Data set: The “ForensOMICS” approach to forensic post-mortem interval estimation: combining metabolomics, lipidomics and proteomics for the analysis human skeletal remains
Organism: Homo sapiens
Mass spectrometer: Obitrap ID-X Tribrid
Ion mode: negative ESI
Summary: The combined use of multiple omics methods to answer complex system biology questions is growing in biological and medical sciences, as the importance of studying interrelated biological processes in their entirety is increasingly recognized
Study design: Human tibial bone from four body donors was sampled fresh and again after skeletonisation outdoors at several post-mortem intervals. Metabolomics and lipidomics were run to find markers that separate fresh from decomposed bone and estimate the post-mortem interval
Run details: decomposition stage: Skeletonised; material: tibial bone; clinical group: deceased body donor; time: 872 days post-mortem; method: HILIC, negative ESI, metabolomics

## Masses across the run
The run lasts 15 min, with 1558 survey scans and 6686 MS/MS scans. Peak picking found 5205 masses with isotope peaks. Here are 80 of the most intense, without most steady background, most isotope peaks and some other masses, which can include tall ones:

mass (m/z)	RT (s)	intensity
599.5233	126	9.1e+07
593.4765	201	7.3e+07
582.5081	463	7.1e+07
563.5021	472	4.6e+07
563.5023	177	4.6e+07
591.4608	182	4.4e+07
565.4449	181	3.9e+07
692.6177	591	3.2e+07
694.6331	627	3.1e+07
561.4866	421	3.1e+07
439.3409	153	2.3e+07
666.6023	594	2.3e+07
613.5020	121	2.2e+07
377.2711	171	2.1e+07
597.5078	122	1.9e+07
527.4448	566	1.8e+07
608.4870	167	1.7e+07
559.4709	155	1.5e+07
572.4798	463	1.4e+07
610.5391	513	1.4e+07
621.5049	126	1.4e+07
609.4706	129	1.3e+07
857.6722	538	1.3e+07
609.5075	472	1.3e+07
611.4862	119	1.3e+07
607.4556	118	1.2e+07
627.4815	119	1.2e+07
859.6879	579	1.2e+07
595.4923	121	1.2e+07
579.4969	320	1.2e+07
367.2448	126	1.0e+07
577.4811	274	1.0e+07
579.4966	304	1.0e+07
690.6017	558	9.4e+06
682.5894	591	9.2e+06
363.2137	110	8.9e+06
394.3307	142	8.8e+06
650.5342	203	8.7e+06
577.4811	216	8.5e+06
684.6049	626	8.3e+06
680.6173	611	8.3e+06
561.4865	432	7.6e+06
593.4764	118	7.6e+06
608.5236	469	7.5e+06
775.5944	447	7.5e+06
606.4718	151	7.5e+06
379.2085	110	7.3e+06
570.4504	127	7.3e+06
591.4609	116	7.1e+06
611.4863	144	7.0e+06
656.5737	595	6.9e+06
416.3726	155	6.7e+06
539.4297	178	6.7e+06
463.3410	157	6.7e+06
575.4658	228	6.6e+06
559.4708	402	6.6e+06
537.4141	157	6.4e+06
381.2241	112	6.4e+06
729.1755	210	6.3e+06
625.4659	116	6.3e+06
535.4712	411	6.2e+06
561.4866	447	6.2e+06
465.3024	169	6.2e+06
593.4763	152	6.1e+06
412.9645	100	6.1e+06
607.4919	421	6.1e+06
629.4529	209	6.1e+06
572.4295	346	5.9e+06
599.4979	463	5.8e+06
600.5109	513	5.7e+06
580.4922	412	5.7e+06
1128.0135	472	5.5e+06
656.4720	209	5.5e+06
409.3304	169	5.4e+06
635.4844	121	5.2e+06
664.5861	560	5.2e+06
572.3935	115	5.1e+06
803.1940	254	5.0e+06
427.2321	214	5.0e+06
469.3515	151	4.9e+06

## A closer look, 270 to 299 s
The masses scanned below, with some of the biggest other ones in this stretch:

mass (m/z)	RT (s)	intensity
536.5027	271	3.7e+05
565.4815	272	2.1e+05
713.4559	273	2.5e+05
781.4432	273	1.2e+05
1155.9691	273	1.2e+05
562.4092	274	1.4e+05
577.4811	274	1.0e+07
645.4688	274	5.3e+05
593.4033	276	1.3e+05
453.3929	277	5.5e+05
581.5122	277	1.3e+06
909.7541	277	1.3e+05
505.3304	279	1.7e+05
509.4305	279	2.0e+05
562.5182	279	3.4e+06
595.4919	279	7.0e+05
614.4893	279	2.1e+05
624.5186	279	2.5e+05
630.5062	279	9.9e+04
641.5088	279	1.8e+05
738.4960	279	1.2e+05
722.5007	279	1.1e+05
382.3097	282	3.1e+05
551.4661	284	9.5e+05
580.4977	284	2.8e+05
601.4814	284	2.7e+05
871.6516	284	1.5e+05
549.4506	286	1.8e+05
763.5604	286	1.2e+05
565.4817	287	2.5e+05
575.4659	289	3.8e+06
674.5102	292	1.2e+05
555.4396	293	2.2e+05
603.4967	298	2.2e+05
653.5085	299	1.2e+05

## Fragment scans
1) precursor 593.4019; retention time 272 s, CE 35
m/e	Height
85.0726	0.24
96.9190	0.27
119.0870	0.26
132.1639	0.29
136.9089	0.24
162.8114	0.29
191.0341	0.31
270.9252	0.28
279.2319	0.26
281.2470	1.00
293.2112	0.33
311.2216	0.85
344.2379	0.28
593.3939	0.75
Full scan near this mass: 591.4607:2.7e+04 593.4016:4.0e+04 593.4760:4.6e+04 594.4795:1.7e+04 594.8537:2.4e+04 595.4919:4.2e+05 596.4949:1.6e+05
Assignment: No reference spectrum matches. Tentative formulas, best first: C34H57O8- 0.18; C29H57N2O10- 0.15. The spectrum may be mixed.

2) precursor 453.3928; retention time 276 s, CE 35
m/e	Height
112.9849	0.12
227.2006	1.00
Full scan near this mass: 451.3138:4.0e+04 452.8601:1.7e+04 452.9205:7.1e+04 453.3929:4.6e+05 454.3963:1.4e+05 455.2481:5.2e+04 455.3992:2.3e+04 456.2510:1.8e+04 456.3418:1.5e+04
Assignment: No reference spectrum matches. Tentative formulas, best first: C28H53O4- 0.51. The first would be C28H54O4 as [M-H]-.

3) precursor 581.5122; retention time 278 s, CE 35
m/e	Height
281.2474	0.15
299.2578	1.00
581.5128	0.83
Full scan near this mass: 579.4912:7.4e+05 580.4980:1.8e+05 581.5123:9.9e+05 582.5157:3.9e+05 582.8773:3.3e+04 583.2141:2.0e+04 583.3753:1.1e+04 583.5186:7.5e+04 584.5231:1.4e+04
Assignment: Best ion formula, uncertain: C36H69O5-.

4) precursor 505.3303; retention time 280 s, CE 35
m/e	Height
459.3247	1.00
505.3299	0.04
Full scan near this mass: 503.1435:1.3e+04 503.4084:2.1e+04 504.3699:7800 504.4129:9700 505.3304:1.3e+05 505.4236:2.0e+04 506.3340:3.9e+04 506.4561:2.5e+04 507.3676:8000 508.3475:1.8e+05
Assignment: Composition C33H45O4-; not identified further. A better scan would help confirm this.

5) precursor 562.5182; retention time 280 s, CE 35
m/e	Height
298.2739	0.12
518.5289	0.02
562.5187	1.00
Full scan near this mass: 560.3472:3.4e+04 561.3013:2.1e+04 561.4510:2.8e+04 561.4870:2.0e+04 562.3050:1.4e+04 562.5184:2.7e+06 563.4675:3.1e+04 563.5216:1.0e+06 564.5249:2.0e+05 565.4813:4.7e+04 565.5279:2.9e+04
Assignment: Fragments: 518.5289 C35H68NO-, 298.2739 C18H36NO2-. Best ion formula, uncertain: C36H68NO3-.

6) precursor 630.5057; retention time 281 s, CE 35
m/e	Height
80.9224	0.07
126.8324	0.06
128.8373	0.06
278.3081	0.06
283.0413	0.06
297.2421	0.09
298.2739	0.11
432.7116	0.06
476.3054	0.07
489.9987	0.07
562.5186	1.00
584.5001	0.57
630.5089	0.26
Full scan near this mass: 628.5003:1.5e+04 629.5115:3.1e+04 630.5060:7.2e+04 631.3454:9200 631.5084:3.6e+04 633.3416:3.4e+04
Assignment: Reads as inorganic or metal-containing ion.

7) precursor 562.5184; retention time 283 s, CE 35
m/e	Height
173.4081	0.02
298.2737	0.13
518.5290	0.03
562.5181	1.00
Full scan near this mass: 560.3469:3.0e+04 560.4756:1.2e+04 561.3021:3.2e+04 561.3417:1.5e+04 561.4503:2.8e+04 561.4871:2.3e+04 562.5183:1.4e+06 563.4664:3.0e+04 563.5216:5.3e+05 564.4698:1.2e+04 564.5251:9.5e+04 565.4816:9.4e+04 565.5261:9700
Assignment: Assigned ions: 518.5290 C35H68NO-, 298.2737 C18H36NO2-. Best ion formula, uncertain: C36H68NO3-.

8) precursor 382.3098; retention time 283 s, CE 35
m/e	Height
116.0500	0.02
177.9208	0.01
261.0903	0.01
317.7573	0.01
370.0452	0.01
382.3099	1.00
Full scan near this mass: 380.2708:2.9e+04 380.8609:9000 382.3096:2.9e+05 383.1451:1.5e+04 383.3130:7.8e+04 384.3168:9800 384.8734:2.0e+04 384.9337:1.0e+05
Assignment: Best ion formula, uncertain: C26H40NO-. A better scan would help confirm this.

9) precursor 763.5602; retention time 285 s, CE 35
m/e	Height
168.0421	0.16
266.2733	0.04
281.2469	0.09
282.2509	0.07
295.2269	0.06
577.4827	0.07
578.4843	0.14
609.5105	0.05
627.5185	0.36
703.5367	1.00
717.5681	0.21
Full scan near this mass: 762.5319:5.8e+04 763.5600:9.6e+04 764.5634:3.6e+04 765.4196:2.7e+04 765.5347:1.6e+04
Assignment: Likely the lipid SM 34:1;O3 (C39H79N2O7P, [M+HCOO]-). A better scan would help confirm this.

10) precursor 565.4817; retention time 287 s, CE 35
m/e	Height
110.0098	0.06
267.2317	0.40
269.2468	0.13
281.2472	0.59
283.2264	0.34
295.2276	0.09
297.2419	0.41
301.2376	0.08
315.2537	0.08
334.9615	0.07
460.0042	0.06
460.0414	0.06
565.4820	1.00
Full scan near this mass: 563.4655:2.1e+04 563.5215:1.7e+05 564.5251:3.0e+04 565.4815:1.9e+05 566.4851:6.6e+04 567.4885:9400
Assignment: Composition C35H65O5-; not identified further.

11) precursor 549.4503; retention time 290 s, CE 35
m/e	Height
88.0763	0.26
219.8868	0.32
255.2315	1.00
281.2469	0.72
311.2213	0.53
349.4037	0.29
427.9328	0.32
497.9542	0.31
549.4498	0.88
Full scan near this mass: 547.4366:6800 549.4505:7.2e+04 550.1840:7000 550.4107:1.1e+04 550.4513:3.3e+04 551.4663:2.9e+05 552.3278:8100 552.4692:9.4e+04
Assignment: Fragment formulas: 311.2213 C18H31O4-, 281.2469 C18H33O2-, 255.2315 C16H31O2-. Best ion formula, uncertain: C34H61O5-.

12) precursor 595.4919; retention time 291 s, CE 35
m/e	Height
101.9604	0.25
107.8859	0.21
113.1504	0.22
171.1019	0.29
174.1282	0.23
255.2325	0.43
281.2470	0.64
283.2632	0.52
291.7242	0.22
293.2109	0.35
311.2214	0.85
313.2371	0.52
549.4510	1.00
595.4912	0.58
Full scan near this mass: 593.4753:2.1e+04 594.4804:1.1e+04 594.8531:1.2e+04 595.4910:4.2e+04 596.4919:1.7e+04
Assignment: Best ion formula, uncertain: C36H67O6-.

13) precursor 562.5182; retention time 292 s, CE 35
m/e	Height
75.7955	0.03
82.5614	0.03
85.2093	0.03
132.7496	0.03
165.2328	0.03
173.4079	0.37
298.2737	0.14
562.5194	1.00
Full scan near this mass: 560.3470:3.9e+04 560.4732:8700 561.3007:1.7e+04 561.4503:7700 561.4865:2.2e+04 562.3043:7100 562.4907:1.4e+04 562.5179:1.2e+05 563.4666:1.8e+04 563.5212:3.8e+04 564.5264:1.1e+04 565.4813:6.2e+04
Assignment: Best ion formula, uncertain: C36H68NO3-. A better scan would help confirm this.

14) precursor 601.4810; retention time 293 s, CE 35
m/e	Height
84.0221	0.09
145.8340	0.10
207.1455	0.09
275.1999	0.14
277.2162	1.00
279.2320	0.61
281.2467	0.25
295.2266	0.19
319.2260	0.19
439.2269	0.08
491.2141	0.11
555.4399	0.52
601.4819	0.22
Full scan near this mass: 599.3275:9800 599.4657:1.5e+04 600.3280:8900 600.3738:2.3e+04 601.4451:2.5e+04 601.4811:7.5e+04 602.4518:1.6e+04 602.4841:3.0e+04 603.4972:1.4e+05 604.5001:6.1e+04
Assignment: Likely formula C38H66O5 ([M-H]-, ion C38H65O5-). A better scan would help confirm this.

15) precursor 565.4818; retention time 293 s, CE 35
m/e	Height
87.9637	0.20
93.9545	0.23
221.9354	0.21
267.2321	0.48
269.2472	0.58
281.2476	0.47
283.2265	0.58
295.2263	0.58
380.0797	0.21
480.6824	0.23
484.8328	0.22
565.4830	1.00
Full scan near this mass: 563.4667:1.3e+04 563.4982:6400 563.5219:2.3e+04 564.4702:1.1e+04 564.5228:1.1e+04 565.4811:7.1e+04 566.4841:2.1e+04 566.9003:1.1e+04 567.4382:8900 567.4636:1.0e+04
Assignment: Assigned ions: 295.2263 C18H31O3-, 283.2265 C17H31O3-, 269.2472 C17H33O2-. Best ion formula, uncertain: C35H65O5-.

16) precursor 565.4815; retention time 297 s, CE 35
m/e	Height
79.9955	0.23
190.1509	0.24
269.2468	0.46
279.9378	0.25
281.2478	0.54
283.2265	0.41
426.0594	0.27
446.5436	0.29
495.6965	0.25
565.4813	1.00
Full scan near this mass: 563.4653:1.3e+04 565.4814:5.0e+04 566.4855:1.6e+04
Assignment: Best ion formula, uncertain: C35H65O5-.

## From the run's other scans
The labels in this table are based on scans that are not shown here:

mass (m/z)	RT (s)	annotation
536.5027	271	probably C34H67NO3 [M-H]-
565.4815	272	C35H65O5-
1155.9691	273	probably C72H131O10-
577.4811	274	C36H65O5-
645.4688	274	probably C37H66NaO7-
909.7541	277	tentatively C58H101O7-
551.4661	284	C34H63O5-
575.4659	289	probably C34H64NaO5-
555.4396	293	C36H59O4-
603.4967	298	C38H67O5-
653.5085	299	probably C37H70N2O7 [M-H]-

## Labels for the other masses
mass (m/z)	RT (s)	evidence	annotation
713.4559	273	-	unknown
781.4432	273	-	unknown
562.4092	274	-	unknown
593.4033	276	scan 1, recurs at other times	unknown (perhaps background, or a peak's tail)
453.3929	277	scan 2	unknown
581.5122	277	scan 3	tentatively C36H69O5-
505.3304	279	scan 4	probably C33H45O4-
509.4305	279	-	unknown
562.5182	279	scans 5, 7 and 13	tentatively C36H68NO3-
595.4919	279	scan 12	tentatively C36H67O6-
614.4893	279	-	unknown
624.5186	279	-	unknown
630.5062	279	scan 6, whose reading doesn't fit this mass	unknown
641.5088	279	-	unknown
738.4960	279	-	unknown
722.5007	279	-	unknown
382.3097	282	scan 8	tentatively C26H40NO-
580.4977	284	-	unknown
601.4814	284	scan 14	probably C38H66O5 [M-H]-
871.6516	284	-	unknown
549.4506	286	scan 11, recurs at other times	tentatively C34H61O5- (perhaps background, or a peak's tail)
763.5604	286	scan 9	likely SM 34:1;O3, C39H79N2O7P [M+HCOO]-
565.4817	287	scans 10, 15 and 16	C35H65O5-
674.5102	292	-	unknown